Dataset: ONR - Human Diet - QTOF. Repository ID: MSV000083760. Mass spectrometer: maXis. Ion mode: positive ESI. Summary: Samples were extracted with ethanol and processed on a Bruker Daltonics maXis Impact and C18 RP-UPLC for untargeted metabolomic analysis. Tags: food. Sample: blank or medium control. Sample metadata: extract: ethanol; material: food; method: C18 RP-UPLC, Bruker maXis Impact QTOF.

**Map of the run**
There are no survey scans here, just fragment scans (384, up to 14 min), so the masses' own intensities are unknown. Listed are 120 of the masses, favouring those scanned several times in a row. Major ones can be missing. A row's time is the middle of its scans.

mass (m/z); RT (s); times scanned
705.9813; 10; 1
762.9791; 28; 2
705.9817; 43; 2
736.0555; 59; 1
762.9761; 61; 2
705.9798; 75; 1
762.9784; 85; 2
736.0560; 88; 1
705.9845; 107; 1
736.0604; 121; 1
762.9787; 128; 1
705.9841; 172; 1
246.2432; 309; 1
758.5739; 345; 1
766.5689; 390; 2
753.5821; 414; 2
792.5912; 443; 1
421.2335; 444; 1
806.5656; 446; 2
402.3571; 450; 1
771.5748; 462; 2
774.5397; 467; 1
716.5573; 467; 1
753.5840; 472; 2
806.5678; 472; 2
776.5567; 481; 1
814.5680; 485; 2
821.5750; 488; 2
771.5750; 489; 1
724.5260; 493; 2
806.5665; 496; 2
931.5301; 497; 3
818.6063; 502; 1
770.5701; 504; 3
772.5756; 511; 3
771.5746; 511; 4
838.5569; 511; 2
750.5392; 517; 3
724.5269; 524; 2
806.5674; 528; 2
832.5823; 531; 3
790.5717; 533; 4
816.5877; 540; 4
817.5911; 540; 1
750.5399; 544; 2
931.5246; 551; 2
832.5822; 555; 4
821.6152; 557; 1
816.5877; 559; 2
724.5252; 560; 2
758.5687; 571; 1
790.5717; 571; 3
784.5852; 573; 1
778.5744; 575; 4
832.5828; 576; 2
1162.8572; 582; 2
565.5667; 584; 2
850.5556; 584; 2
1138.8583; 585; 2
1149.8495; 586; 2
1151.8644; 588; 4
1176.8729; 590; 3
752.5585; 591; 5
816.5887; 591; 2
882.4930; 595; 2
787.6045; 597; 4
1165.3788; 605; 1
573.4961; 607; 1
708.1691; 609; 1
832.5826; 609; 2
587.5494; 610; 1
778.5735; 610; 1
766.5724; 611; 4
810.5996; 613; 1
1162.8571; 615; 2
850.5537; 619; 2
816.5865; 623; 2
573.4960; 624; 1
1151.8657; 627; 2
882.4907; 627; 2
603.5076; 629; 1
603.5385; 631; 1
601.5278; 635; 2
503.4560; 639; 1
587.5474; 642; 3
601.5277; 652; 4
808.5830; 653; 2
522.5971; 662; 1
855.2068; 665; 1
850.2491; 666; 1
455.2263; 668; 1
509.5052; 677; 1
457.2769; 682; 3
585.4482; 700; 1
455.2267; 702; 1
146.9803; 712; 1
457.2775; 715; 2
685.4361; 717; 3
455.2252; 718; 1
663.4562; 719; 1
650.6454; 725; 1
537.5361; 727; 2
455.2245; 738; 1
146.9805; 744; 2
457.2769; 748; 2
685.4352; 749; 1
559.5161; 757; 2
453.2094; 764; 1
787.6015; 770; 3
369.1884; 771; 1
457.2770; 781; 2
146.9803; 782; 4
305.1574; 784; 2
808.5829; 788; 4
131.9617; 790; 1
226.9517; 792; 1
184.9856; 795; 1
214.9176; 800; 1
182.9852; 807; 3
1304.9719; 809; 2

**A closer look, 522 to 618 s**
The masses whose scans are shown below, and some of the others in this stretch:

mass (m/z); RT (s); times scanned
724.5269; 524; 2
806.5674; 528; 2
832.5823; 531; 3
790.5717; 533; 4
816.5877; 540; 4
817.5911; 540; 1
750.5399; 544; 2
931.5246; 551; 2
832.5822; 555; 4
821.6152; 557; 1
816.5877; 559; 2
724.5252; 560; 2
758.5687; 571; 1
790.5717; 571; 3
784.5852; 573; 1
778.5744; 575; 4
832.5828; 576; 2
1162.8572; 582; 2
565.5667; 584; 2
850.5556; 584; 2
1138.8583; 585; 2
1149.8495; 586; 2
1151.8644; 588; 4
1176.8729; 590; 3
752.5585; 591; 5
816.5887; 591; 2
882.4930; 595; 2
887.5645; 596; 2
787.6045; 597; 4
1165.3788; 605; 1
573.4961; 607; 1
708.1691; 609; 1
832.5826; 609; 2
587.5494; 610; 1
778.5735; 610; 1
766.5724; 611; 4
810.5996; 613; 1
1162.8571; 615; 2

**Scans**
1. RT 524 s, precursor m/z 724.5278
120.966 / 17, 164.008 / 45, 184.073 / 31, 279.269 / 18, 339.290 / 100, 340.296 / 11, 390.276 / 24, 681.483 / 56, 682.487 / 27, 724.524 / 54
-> Tentative composition C39H76NNaO7P+. Estimated probability 0.69. Class: Glycerophospholipids.
Fragment ions:
164.008 C2H8NNaO4P+
279.269 C19H35O+
339.290 C21H39O3+
681.483 C37H71NaO7P+ loss of C2H5N
724.524 C39H76NNaO7P+ precursor

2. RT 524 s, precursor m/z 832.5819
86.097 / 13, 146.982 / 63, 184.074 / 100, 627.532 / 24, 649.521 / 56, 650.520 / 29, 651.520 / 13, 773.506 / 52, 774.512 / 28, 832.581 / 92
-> Tentative composition C46H84NNaO8P+. Estimated probability 0.61. Class: Glycerophospholipids.
Fragment ions:
86.097 C5H12N+
146.982 C2H5NaO4P+
627.532 C39H72NaO4+
649.521 C43H69O4+
832.581 C46H84NNaO8P+ precursor

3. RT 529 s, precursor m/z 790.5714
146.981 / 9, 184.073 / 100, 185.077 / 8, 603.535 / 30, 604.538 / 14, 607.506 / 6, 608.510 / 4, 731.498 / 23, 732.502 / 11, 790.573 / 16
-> Tentative composition C44H82NNaO7P+. Estimated probability 0.74. Class: Glycerophospholipids.
Fragment ions:
146.981 C2H5NaO4P+
731.498 C41H73NaO7P+ loss of C3H9N
790.573 C44H82NNaO7P+ precursor

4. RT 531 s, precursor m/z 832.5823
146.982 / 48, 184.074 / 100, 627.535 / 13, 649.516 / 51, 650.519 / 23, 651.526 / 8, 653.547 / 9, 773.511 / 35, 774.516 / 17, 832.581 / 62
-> Tentative composition C46H84NNaO8P+. Estimated probability 0.61. Class: Glycerophospholipids.
Fragment ions:
146.982 C2H5NaO4P+
773.511 C43H75NaO8P+ loss of C3H9N
774.516 C43H76NaO8P+•
832.581 C46H84NNaO8P+ precursor

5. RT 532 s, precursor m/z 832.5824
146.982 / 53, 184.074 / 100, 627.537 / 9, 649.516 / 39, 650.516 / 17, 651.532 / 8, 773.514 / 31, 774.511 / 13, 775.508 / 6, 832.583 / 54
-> Tentative composition C46H84NNaO8P+. Estimated probability 0.61. Class: Glycerophospholipids.
Fragment ions:
146.982 C2H5NaO4P+
627.537 C41H71O4+

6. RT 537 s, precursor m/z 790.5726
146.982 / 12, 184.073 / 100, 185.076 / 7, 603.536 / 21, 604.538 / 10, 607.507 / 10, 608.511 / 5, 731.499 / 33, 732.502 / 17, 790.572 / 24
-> Tentative composition C44H82NNaO7P+. Estimated probability 0.74. Class: Glycerophospholipids.
Fragment ions:
146.982 C2H5NaO4P+
603.536 C39H71O4+ loss of C5H11NNaO3P
731.499 C41H73NaO7P+ loss of C3H9N
790.572 C44H82NNaO7P+ precursor

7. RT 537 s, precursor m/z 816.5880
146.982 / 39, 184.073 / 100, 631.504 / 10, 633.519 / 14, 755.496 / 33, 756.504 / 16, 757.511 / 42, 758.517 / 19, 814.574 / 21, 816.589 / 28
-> Tentative composition C46H84NNaO7P+. Estimated probability 0.82. Class: Glycerophospholipids.
Fragment ions:
146.982 C2H5NaO4P+
816.589 C46H84NNaO7P+ precursor

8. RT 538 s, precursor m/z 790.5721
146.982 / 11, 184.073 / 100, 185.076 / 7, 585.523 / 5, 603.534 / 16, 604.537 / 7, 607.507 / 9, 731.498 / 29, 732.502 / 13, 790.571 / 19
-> Tentative composition C44H82NNaO7P+. Estimated probability 0.74. Class: Glycerophospholipids.
Fragment ions:
146.982 C2H5NaO4P+
731.498 C41H73NaO7P+ loss of C3H9N
790.571 C44H82NNaO7P+ precursor

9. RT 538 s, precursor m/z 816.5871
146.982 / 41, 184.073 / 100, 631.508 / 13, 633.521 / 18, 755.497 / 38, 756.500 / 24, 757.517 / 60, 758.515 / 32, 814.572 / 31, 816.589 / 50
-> Tentative composition C46H84NNaO7P+. Estimated probability 0.82. Class: Glycerophospholipids.
Fragment ions:
146.982 C2H5NaO4P+
757.517 C43H75NaO7P+ loss of C3H9N
816.589 C46H84NNaO7P+ precursor

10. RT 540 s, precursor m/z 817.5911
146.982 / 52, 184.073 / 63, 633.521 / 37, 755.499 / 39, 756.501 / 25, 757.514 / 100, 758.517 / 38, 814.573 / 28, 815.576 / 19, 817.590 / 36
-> Probably PC O-38:5, C46H84NO7P, as [M+Na]+. What was isolated is the M+1 isotope of that ion. Estimated probability 0.77.

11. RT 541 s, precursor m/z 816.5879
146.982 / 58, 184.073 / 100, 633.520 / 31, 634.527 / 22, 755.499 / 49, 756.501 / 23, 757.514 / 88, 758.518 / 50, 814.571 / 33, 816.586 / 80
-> Tentative composition C46H84NNaO7P+. Estimated probability 0.82. Class: Glycerophospholipids.
Fragment ions:
146.982 C2H5NaO4P+
757.514 C43H75NaO7P+ loss of C3H9N
816.586 C46H84NNaO7P+ precursor

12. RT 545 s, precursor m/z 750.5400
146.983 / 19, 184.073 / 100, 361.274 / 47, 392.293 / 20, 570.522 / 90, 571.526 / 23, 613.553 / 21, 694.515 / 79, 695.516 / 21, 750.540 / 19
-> Tentative composition C43H77NO7P+. This scan alone may not settle the call. Estimated probability 0.59.
Fragment ions:
361.274 C23H37O3+
392.293 C20H43NO4P+
613.553 C41H73O3+ loss of C2H4NO4P
694.515 C40H73NO6P+ loss of C3H4O
750.540 C43H77NO7P+ precursor

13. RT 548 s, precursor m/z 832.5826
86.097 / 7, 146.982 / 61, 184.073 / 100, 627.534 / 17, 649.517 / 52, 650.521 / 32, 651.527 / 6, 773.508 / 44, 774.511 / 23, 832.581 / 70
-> Tentative composition C46H84NNaO8P+. Estimated probability 0.61. Class: Glycerophospholipids.
Fragment ions:
86.097 C5H12N+
146.982 C2H5NaO4P+
773.508 C43H75NaO8P+ loss of C3H9N
832.581 C46H84NNaO8P+ precursor

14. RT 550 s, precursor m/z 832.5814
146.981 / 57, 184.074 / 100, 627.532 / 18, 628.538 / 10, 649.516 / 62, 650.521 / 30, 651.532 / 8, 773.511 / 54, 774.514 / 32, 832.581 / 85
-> Tentative composition C46H84NNaO8P+. Estimated probability 0.61. Class: Glycerophospholipids.
Fragment ions:
146.981 C2H5NaO4P+
627.532 C39H72NaO4+
773.511 C43H75NaO8P+ loss of C3H9N
832.581 C46H84NNaO8P+ precursor

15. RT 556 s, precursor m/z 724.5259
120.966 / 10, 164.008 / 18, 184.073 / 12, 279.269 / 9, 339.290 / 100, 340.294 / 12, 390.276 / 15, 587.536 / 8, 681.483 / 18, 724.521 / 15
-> Tentative composition C39H76NNaO7P+. Estimated probability 0.69. Class: Glycerophospholipids.
Fragment ions:
164.008 C2H8NNaO4P+
279.269 C19H35O+
339.290 C21H39O3+
587.536 C37H72NaO3+ loss of C2H4NO4P
681.483 C37H71NaO7P+ loss of C2H5N
724.521 C39H76NNaO7P+ precursor

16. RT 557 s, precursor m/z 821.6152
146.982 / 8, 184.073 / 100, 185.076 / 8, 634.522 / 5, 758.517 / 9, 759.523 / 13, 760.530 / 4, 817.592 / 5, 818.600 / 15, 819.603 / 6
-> Tentative composition C47H86N2O7P+. This ion alone may not settle the call. Estimated probability 0.69.

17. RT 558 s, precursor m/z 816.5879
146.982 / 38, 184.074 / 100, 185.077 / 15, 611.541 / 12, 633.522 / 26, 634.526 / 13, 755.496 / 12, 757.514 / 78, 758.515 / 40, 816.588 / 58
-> Tentative composition C46H84NNaO7P+. Estimated probability 0.82. Class: Glycerophospholipids.
Fragment ions:
146.982 C2H5NaO4P+
611.541 C41H71O3+
757.514 C43H75NaO7P+ loss of C3H9N
816.588 C46H84NNaO7P+ precursor

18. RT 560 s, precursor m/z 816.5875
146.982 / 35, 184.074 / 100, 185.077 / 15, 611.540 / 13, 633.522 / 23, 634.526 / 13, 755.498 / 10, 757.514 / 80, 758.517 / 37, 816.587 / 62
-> Tentative composition C46H84NNaO7P+. Estimated probability 0.66. Class: Glycerophospholipids.
Fragment ions:
146.982 C2H5NaO4P+
611.540 C41H71O3+
757.514 C43H75NaO7P+ loss of C3H9N
816.587 C46H84NNaO7P+ precursor

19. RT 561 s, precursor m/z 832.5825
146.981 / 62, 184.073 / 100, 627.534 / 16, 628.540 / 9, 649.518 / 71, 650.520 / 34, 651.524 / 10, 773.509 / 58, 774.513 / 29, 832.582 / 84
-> Tentative composition C46H84NNaO8P+. Estimated probability 0.61. Class: Glycerophospholipids.
Fragment ions:
146.981 C2H5NaO4P+
628.540 C35H76NNaO4P+
773.509 C43H75NaO8P+ loss of C3H9N
832.582 C46H84NNaO8P+ precursor

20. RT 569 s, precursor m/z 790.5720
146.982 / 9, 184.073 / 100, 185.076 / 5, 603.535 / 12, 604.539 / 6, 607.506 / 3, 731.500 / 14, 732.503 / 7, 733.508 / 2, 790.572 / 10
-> Tentative composition C44H82NNaO7P+. Estimated probability 0.74. Class: Glycerophospholipids.
Fragment ions:
146.982 C2H5NaO4P+
731.500 C41H73NaO7P+ loss of C3H9N
790.572 C44H82NNaO7P+ precursor

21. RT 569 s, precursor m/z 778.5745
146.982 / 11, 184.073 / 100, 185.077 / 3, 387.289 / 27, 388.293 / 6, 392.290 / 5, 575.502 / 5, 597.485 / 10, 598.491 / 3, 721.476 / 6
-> Tentative composition C45H81NO7P+.
Fragment ions:
387.289 C25H39O3+
575.502 C37H67O4+
597.485 C32H70O7P+ loss of C13H11N

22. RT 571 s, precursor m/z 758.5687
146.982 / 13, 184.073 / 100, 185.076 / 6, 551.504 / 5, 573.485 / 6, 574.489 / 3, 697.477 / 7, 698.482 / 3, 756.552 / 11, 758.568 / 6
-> Ion C42H81NO8P+, likely [M+H]+ of C42H80NO8P; structure open. Estimated probability 0.96. Class: Glycerophospholipids.
Fragment ions:
551.504 C35H67O4+
758.568 C42H81NO8P+ precursor

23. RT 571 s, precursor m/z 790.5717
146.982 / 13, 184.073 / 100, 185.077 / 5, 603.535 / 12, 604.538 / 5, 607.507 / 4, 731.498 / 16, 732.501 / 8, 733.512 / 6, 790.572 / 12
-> Tentative composition C44H82NNaO7P+. Estimated probability 0.74. Class: Glycerophospholipids.
Fragment ions:
146.982 C2H5NaO4P+
731.498 C41H73NaO7P+ loss of C3H9N
733.512 C41H75NaO7P+ loss of C3H7N
790.572 C44H82NNaO7P+ precursor

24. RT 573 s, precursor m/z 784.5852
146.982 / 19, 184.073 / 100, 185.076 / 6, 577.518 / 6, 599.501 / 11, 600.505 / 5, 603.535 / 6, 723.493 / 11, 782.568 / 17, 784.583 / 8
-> Ion C44H83NO8P+, likely [M+H]+ of C44H82NO8P; structure open. Estimated probability 0.98. Class: Glycerophospholipids.
Fragment ions:
577.518 C37H69O4+
603.535 C39H71O4+ loss of C5H12NO4P
784.583 C44H83NO8P+ precursor

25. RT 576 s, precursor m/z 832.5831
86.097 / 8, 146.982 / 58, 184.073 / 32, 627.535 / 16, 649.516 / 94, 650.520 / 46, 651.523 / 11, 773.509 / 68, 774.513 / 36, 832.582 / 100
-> Tentative composition C46H84NNaO8P+. Estimated probability 0.77. Class: Glycerophospholipids.
Fragment ions:
86.097 C5H12N+
146.982 C2H5NaO4P+
773.509 C43H75NaO8P+ loss of C3H9N
832.582 C46H84NNaO8P+ precursor

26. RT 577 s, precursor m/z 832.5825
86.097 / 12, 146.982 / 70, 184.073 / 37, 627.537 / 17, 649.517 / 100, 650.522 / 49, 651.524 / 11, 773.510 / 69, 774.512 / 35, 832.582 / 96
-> Tentative composition C46H84NNaO8P+. Estimated probability 0.61. Class: Glycerophospholipids.
Fragment ions:
86.097 C5H12N+
146.982 C2H5NaO4P+
773.510 C43H75NaO8P+ loss of C3H9N
832.582 C46H84NNaO8P+ precursor

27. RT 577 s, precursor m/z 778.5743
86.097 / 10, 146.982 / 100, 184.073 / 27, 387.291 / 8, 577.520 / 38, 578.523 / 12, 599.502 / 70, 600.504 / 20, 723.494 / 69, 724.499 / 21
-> The ion is C45H81NO7P+. This scan alone may not settle the call. Much of the strong signal is not assigned to this ion.

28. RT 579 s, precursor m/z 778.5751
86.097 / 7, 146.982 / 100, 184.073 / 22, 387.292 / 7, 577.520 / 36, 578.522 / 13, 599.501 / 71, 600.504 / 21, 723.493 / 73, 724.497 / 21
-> The ion is C45H81NO7P+. This scan alone may not settle the call. Much of the strong signal is not assigned to this ion.

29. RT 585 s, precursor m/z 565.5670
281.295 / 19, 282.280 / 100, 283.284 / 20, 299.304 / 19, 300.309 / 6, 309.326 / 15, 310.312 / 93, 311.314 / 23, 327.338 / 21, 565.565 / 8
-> [M+H]+ of C36H72N2O2; a weak lead is N-[2-(hexadecanoylamino)ethyl]octadecanamide, CCCCCCCCCCCCCCCCCC(=O)NCCNC(=O)CCCCCCCCCCCCCCC or something close to it. Estimated probability 0.52. Class: Fatty Acyls.
Fragment ions:
281.295 C18H37N2+
282.280 C18H36NO+
309.326 C20H41N2+
310.312 C20H40NO+
327.338 C20H43N2O+
565.565 C36H73N2O2+ precursor
Structure candidates for C36H72N2O2 [M+H]+, most likely first:
N-[2-(hexadecanoylamino)ethyl]octadecanamide, CCCCCCCCCCCCCCCCCC(=O)NCCNC(=O)CCCCCCCCCCCCCCC (49%)
not listed (51%)

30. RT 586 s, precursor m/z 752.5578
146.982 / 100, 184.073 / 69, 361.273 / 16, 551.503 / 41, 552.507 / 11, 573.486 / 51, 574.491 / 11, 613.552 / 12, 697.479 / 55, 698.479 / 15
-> Tentative composition C43H79NO7P+.

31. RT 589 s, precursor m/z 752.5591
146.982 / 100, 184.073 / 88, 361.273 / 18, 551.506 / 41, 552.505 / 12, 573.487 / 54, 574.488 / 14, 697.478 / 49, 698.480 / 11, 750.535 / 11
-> Tentative composition C43H79NO7P+. Estimated probability 0.52.
Fragment ions:
361.273 C23H37O3+
551.506 C35H67O4+
573.487 C37H65O4+ loss of C6H14NO3P

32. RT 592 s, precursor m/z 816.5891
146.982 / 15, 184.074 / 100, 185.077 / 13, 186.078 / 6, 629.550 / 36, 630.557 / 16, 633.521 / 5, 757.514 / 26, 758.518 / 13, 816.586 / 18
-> Tentative composition C46H84NNaO7P+. Estimated probability 0.80. Class: Glycerophospholipids. This scan alone may not settle the call.
Fragment ions:
146.982 C2H5NaO4P+
757.514 C43H75NaO7P+ loss of C3H9N

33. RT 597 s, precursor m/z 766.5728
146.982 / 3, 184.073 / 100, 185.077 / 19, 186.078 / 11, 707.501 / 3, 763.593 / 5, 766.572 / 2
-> The ion is C44H81NO7P+. Estimated probability 0.92. Class: Glycerophospholipids. This scan alone may not settle the call.

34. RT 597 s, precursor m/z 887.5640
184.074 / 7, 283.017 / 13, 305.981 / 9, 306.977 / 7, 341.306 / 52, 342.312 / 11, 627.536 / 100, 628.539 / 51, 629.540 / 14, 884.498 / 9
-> Ion C45H85NaO13P+, likely [M+Na]+ of C45H85O13P; structure open. Estimated probability 0.89. Class: Glycerophospholipids. This scan alone may not settle the call.
Fragment ions:
341.306 C21H41O3+
627.536 C41H71O4+

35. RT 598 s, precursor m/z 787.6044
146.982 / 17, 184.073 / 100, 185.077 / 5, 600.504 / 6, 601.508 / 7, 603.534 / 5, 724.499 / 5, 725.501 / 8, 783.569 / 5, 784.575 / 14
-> Tentative composition C44H85NO8P+. Estimated probability 0.87. Class: Glycerophospholipids. What was isolated is the M+1 isotope of that ion.

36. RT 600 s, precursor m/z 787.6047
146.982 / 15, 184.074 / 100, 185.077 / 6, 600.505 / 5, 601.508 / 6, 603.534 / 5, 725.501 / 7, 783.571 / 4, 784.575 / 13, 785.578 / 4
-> Tentative composition C44H85NO8P+. Estimated probability 0.89. Class: Glycerophospholipids. What was isolated is the M+1 isotope of that ion.

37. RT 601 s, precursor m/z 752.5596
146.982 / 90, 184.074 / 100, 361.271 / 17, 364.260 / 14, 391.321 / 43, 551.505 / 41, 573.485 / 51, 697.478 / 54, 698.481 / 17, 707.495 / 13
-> Tentative composition C43H79NO7P+.

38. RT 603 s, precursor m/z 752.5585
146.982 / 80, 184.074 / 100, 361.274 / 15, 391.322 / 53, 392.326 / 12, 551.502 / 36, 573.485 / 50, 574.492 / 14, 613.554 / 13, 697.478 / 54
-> Tentative composition C43H79NO7P+. Estimated probability 0.52.
Fragment ions:
361.274 C23H37O3+
391.322 C25H43O3+
551.502 C35H67O4+
613.554 C41H73O3+ loss of C2H6NO4P

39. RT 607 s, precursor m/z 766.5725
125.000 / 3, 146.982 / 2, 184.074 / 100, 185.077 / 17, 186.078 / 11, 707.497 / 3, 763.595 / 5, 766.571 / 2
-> Tentative composition C44H81NO7P+. Estimated probability 0.83. Class: Glycerophospholipids. This scan alone may not settle the call.

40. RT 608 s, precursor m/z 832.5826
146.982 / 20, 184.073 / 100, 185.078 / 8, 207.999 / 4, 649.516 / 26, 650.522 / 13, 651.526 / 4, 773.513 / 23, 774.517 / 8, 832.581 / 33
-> Tentative composition C46H84NNaO8P+. Estimated probability 0.61. Class: Glycerophospholipids.
Fragment ions:
146.982 C2H5NaO4P+
207.999 C3H8NNaO6P+
773.513 C43H75NaO8P+ loss of C3H9N
832.581 C46H84NNaO8P+ precursor

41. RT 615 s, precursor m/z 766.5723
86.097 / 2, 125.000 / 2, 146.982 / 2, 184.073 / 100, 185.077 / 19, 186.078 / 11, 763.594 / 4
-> The ion is C44H81NO7P+. Estimated probability 0.95. Class: Glycerophospholipids. This scan alone may not settle the call.

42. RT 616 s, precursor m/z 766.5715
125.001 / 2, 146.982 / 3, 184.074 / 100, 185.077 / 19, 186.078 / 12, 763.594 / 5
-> The ion is C44H81NO7P+. Estimated probability 1.00. Class: Glycerophospholipids.

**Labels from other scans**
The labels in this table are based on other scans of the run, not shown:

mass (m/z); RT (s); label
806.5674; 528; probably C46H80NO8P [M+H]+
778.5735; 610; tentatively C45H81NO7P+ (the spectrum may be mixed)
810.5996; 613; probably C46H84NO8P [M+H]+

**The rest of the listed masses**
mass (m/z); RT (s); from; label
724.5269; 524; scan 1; tentatively C39H76NNaO7P+
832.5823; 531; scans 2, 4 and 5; tentatively C46H84NNaO8P+
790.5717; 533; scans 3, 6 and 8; tentatively C44H82NNaO7P+
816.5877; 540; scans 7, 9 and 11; tentatively C46H84NNaO7P+
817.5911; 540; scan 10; perhaps an isotope peak of C46H84NNaO7P+
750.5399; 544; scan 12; tentatively C43H77NO7P+
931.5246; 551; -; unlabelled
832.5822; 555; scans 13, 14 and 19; tentatively C46H84NNaO8P+
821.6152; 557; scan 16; tentatively C47H86N2O7P+
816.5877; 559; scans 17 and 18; tentatively C46H84NNaO7P+
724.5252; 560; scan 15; tentatively C39H76NNaO7P+
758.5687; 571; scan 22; probably C42H80NO8P [M+H]+
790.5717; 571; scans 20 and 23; tentatively C44H82NNaO7P+
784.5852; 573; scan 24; probably C44H82NO8P [M+H]+
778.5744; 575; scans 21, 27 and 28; tentatively C45H81NO7P+
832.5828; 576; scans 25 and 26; tentatively C46H84NNaO8P+
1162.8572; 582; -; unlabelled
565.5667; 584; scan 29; tentatively N-[2-(hexadecanoylamino)ethyl]octadecanamide or an isomer, C36H72N2O2 [M+H]+, usually a lab contaminant
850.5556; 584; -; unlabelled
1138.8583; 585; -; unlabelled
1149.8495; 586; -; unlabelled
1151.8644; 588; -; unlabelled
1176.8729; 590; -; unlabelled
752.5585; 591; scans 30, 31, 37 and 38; tentatively C43H79NO7P+
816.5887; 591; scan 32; tentatively C46H84NNaO7P+
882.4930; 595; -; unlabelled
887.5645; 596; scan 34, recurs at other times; probably C45H85O13P [M+Na]+ (perhaps background, or a peak's tail)
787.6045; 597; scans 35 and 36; perhaps an isotope peak of C44H85NO8P+
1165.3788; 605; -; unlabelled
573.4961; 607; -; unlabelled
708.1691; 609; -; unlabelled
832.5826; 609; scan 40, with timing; probably [M+Na]+ of the molecule that gives 810.5996 (C46H84NO8P)
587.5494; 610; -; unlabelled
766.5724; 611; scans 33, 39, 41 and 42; probably C44H81NO7P+
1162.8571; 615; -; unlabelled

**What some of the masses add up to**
- At 613 s, 2 masses probably come from one molecule, C46H84NO8P: 810.5996 [M+H]+ and 832.5826 [M+Na]+.